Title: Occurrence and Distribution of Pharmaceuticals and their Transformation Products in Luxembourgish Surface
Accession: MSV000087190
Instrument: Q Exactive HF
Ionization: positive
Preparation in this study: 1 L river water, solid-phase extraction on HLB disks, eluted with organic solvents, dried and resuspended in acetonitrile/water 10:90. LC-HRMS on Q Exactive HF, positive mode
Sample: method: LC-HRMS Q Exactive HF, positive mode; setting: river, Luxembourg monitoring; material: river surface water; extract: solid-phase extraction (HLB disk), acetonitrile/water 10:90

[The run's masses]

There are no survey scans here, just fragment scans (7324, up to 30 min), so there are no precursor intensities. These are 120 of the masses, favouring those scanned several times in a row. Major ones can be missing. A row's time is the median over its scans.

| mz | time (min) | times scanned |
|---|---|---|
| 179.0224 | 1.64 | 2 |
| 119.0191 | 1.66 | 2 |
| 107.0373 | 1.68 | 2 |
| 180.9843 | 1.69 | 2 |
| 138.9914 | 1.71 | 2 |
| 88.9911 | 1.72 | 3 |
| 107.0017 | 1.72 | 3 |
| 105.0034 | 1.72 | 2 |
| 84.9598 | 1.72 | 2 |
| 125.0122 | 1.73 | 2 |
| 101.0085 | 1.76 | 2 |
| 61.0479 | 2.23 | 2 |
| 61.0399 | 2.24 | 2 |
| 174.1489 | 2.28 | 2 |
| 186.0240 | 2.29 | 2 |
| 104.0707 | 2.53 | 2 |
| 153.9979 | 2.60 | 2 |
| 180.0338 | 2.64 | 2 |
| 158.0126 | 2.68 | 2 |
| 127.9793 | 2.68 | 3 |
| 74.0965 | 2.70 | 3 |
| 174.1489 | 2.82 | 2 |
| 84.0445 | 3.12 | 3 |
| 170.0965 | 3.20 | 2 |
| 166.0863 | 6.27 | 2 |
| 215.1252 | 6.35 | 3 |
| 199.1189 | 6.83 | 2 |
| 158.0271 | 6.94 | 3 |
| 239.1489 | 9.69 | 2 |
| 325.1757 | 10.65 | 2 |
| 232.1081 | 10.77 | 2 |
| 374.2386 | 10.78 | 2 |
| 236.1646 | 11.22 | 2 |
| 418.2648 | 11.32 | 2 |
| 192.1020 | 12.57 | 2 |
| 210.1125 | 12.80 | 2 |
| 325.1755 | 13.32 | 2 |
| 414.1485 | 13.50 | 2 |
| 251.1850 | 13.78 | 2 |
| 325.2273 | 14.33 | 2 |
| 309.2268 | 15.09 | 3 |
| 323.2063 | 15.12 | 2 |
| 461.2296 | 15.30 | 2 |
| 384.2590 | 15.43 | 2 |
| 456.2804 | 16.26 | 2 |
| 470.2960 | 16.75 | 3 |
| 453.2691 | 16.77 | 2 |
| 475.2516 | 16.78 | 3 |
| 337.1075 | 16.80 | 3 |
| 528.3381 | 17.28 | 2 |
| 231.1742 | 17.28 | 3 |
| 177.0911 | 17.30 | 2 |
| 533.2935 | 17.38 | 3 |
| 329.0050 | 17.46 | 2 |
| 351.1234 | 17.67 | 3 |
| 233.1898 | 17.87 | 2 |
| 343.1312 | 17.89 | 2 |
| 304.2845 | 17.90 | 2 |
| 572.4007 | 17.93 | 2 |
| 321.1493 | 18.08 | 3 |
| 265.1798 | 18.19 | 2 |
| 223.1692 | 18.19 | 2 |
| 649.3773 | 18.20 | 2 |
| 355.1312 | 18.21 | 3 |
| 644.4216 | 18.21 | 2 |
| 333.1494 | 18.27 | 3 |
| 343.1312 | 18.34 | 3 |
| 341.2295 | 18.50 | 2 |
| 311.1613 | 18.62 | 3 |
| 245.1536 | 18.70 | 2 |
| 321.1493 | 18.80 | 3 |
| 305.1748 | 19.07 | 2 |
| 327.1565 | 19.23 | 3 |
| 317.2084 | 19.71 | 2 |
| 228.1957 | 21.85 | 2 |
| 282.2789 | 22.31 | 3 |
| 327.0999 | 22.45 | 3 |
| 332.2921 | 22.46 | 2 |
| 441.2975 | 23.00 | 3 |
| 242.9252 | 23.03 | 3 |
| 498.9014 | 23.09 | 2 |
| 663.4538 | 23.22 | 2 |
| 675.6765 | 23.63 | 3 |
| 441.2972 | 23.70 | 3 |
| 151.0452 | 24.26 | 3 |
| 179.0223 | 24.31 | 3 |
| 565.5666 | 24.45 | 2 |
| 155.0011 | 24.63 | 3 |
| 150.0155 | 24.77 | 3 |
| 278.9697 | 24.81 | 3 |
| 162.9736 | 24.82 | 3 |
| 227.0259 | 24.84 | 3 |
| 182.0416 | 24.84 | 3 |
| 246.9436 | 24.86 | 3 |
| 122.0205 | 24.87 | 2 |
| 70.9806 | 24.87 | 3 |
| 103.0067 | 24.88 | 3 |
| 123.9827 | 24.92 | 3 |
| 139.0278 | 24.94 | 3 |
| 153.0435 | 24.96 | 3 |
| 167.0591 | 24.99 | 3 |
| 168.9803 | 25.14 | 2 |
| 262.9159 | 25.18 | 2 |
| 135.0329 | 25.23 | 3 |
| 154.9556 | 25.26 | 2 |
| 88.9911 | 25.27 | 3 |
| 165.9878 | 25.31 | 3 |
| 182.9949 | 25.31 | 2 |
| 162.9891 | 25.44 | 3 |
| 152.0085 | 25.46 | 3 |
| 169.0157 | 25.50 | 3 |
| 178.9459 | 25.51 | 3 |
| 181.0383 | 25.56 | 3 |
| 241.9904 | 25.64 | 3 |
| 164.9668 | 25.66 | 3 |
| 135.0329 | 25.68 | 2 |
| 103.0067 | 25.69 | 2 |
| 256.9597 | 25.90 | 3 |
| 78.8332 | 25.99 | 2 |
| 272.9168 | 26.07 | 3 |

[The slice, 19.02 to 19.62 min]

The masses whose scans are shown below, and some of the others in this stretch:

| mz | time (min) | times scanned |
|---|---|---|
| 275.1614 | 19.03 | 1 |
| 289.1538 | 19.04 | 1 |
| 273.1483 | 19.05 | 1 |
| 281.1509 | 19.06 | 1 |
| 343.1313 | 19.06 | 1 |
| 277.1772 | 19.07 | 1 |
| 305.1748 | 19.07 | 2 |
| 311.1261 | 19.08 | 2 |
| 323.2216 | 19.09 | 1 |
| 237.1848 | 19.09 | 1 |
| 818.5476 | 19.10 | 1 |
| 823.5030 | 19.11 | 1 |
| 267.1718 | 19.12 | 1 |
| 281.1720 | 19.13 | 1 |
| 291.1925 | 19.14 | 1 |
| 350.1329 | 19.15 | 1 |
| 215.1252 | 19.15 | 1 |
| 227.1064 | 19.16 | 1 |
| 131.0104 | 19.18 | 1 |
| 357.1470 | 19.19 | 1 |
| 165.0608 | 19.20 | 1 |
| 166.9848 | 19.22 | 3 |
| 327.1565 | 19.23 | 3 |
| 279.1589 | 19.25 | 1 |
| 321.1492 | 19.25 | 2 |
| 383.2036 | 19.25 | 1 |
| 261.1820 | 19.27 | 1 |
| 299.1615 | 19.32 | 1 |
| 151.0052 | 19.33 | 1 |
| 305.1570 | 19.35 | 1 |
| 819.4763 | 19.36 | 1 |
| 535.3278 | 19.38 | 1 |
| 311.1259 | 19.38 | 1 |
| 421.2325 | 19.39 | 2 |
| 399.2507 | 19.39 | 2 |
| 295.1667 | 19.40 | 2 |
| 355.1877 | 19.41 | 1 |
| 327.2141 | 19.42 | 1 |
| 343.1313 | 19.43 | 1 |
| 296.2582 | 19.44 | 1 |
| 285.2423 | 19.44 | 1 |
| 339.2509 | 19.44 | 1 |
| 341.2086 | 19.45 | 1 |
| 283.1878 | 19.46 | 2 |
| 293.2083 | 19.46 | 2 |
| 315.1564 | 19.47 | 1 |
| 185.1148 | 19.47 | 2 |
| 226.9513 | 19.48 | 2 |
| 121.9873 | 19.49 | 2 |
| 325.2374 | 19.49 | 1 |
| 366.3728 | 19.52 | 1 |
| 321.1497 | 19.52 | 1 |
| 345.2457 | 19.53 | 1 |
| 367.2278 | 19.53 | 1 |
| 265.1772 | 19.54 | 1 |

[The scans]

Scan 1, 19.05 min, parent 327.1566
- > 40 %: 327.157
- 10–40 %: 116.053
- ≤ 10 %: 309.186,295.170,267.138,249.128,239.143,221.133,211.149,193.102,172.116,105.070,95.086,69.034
C18H24NaO4+; most likely C18H24O4 as [M+Na]+. No structure assigned. Confidence 0.88.
Fragment ions:
327.157 C18H24NaO4+ precursor
267.138 C18H19O2+
249.128 C18H17O+
239.143 C17H19O+
221.133 C17H17+
211.149 C16H19+ (C2H5NaO4 lost)
193.102 C15H13+
105.070 C8H9+
95.086 C7H11+
69.034 C4H5O+
Structure candidates for C18H24O4 [M+Na]+, most likely first:
14% Estetrol, CC12CCC3c4ccc(O)cc4CCC3C1C(O)C(O)C2O
5% CC12CCC3c4ccc(O)cc4CC(O)C3C1CC(O)C2O
3% CC(C)C12OC1C=C1C3(C)CCC(O)CC3CC3OC13C2=O
78% other

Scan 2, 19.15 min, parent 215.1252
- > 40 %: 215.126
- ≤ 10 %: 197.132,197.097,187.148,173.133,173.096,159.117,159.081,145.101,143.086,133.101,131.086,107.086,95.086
No formula scored well. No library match.

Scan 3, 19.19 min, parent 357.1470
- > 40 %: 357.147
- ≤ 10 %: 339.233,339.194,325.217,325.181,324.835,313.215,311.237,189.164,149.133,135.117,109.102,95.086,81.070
By mass alone: 149.133 C11H17+, 135.117 C10H15+, 109.102 C8H13+, 95.086 C7H11+, 81.070 C6H9+. No formula scored well. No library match.

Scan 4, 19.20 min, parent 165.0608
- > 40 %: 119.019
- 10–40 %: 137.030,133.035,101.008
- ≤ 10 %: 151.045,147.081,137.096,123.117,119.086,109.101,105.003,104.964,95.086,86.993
Reads as magnesium adduct ion (MgC4H13O5+). Confidence 0.94.

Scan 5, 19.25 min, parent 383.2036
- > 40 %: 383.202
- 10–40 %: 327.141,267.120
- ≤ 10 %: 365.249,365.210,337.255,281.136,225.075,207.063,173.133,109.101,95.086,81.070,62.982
Losses from the precursor: C4H8 to 327.141. By mass alone: 109.101 C8H13+, 95.086 C7H11+. Tentative formulas, best first: C24H31O2S+, score 0.31; C18H32NaO7+, score 0.13. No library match.

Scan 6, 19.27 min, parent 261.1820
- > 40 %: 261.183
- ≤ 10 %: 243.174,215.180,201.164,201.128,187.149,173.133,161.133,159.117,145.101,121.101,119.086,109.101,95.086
By mass alone: 121.101 C9H13+, 109.101 C8H13+, 95.086 C7H11+. No formula scored well. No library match.

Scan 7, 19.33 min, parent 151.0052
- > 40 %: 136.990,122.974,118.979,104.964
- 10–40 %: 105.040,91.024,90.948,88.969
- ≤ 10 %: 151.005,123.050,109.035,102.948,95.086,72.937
Reads as iron adduct ion (FeC3H11O3+). Confidence 0.97.

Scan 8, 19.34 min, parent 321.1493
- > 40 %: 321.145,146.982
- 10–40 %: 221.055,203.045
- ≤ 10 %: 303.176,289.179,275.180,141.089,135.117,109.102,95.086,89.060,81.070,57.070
Tentative composition C21H21O3+. This scan alone may not settle the call. Some main peaks are unassigned, so the spectrum may be mixed.

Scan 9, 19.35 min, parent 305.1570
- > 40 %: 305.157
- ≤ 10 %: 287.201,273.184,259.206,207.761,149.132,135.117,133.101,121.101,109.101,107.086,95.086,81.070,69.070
Tentative composition C18H25O2S+. Confidence 0.61.
Fragment ions:
305.157 C18H25O2S+ precursor
149.132 C11H17+ (C7H8O2S lost)
135.117 C10H15+ (C8H10O2S lost)
133.101 C10H13+ (C8H12O2S lost)
121.101 C9H13+ (C9H12O2S lost)
109.101 C8H13+ (C10H12O2S lost)
107.086 C8H11+ (C10H14O2S lost)
95.086 C7H11+
81.070 C6H9+
69.070 C5H9+

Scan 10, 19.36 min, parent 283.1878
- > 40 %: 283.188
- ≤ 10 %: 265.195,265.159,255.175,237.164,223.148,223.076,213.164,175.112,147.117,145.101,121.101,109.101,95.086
No formula scored well. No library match.

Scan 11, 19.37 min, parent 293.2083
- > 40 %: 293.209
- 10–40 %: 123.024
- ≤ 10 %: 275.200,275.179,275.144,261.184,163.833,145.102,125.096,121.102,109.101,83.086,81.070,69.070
Tentative composition C16H30NaO3+. This ion alone may not settle the call.

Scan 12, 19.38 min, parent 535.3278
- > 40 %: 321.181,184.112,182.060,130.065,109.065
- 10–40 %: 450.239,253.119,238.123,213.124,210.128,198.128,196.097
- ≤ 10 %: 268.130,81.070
Tentative composition C31H43N4O4+. Confidence 0.63.
Fragment ions:
450.239 C26H32N3O4+ (C5H11N lost)
321.181 C17H25N2O4+
268.130 C12H18N3O4+
253.119 C12H17N2O4+
238.123 C16H16NO+
213.124 C10H17N2O3+
210.128 C15H16N+
198.128 C14H16N+
196.097 C10H14NO3+
184.112 C13H14N+
182.060 C12H8NO+
130.065 C9H8N+
109.065 C7H9O+
81.070 C6H9+

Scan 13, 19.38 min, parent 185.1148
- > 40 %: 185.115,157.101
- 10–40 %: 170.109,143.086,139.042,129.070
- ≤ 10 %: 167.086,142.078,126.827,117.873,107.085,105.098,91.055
No formula scored well. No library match.

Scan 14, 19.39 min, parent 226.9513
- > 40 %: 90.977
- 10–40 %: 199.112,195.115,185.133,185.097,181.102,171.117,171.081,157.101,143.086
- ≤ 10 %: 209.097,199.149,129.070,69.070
Likely salt cluster ion. Confidence 0.97.

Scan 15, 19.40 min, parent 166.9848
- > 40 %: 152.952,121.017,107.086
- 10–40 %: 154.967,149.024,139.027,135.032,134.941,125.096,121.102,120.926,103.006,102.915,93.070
Likely inorganic or metal-containing ion. This scan alone may not settle the call. Confidence 0.78.

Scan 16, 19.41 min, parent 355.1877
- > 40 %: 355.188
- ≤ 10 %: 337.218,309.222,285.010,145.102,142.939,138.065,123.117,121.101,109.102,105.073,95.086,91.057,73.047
Tentative composition C20H28NaO4+.

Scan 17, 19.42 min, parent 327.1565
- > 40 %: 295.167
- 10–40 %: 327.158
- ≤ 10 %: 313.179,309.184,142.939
Tentative composition C18H24NaO4+. This scan alone may not settle the call.

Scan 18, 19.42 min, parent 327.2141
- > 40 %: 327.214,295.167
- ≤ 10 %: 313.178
Tentative composition C16H32NaO5+. This ion alone may not settle the call.

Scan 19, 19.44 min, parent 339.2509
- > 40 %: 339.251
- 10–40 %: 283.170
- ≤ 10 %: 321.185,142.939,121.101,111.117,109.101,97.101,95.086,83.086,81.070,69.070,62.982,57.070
Tentative composition C18H36NaO4+. Confidence 0.78.
Fragment ions:
339.251 C18H36NaO4+ precursor
121.101 C9H13+
111.117 C8H15+
109.101 C8H13+
97.101 C7H13+
95.086 C7H11+
83.086 C6H11+
81.070 C6H9+
69.070 C5H9+
57.070 C4H9+

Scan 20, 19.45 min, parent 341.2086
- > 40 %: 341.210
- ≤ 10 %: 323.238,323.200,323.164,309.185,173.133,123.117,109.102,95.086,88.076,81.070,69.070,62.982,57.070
C20H30NaO3+; most likely C20H30O3 as [M+Na]+. No structure assigned.

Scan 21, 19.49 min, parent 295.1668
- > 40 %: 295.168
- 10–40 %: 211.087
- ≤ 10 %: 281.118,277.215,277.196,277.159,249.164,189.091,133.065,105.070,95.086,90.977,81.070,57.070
The ion is C18H24NaO2+. This ion alone may not settle the call.

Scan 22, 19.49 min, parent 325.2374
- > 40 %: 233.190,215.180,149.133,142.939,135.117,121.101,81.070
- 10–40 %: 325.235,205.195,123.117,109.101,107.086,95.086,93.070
Likely the lipid MG 16:3 (C19H32O4, [M+H]+). Confidence 0.86.
Fragment ions:
325.235 C19H33O4+ precursor
233.190 C16H25O+ (C3H8O3 lost)
215.180 C16H23+
205.195 C15H25+ (C4H8O4 lost)
149.133 C11H17+ (C8H16O4 lost)
135.117 C10H15+ (C9H18O4 lost)
123.117 C9H15+
121.101 C9H13+
109.101 C8H13+
107.086 C8H11+
95.086 C7H11+
93.070 C7H9+
81.070 C6H9+

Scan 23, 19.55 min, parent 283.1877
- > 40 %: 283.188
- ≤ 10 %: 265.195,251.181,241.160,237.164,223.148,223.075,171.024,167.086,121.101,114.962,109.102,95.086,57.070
By mass alone: 57.070 C4H9+. No formula scored well. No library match.

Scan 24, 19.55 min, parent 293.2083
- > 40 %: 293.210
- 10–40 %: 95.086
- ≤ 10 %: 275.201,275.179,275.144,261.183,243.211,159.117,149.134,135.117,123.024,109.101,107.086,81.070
Tentative composition C16H30NaO3+. This ion alone may not settle the call. Confidence 0.76.
Fragment ions:
293.210 C16H30NaO3+ precursor
261.183 C15H26NaO2+ (CH4O lost)
159.117 C12H15+
149.134 C11H17+
135.117 C10H15+
109.101 C8H13+ (C8H17NaO3 lost)
107.086 C8H11+
95.086 C7H11+ (C9H19NaO3 lost)
81.070 C6H9+

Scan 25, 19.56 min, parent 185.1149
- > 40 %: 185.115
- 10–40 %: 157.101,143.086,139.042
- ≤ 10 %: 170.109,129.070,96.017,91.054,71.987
No formula scored well. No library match.

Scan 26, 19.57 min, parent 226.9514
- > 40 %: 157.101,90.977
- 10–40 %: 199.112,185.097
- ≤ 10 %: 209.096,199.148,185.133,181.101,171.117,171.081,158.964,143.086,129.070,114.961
Likely salt cluster ion. Confidence 0.95.

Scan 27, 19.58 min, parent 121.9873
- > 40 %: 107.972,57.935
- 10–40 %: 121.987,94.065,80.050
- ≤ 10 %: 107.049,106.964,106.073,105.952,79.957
Likely inorganic or metal-containing ion. This scan alone may not settle the call. Confidence 0.78.

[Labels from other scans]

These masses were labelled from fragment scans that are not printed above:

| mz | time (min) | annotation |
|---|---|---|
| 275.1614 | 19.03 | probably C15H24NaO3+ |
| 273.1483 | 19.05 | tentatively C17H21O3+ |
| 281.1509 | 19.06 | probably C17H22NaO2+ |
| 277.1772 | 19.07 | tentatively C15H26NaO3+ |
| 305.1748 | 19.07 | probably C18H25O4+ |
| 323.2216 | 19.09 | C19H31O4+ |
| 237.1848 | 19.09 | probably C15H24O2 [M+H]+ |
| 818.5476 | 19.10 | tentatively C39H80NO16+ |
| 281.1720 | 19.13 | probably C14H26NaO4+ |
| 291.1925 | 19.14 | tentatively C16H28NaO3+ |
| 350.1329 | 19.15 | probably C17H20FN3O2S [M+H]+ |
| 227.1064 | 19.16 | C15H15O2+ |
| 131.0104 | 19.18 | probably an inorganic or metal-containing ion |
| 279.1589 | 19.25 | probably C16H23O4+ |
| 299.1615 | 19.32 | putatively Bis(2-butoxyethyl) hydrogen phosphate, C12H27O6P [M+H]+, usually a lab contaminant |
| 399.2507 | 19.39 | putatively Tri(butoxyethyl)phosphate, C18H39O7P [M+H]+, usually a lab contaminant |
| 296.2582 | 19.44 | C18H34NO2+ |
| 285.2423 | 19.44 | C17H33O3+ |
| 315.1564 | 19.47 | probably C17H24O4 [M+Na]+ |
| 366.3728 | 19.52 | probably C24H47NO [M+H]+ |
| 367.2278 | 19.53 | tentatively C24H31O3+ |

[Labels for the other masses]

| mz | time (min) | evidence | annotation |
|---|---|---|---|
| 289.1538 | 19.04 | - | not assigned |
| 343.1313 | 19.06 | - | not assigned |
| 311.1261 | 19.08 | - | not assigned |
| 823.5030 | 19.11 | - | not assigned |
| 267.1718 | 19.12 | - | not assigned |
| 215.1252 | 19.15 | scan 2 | not assigned |
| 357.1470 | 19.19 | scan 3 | not assigned |
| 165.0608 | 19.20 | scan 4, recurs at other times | probably a magnesium adduct ion (perhaps background, or a peak's tail) |
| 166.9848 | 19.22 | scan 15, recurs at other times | probably an inorganic or metal-containing ion (perhaps background, or a peak's tail) |
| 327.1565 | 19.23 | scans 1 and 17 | probably C18H24O4 [M+Na]+ |
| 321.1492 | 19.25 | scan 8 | tentatively C21H21O3+ (the spectrum may be mixed) |
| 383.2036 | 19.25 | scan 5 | not assigned |
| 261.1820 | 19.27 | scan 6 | not assigned |
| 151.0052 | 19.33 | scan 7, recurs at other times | probably an iron adduct ion (perhaps background, or a peak's tail) |
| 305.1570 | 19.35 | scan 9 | tentatively C18H25O2S+ |
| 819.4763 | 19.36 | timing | probably [2M+Na]+ of the molecule that gives 399.2507 (putatively Tri(butoxyethyl)phosphate), usually a lab contaminant |
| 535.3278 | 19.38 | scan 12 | tentatively C31H43N4O4+ |
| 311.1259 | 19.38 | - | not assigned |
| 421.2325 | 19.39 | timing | probably [M+Na]+ of the molecule that gives 399.2507 (putatively Tri(butoxyethyl)phosphate), usually a lab contaminant |
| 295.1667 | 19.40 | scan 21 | probably C18H24NaO2+ |
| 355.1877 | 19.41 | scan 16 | tentatively C20H28NaO4+ |
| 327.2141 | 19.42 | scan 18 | tentatively C16H32NaO5+ |
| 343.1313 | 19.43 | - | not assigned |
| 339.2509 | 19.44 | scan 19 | tentatively C18H36NaO4+ |
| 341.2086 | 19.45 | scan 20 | probably C20H30O3 [M+Na]+ |
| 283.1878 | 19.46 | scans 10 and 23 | not assigned |
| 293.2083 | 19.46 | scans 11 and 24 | tentatively C16H30NaO3+ |
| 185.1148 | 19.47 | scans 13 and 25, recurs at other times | not assigned (perhaps background, or a peak's tail) |
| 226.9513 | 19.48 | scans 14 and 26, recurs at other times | probably a salt cluster ion (perhaps background, or a peak's tail) |
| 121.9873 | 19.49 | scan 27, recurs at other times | probably an inorganic or metal-containing ion (perhaps background, or a peak's tail) |
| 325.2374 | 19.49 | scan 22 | likely MG 16:3, C19H32O4 [M+H]+ |
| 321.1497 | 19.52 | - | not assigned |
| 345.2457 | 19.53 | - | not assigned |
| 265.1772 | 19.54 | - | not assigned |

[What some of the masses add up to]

- At 19.39 min, 3 masses probably come from one molecule, putatively Tri(butoxyethyl)phosphate (C18H39O7P), usually a lab contaminant: 399.2507 [M+H]+, 421.2325 [M+Na]+ and 819.4763 [2M+Na]+.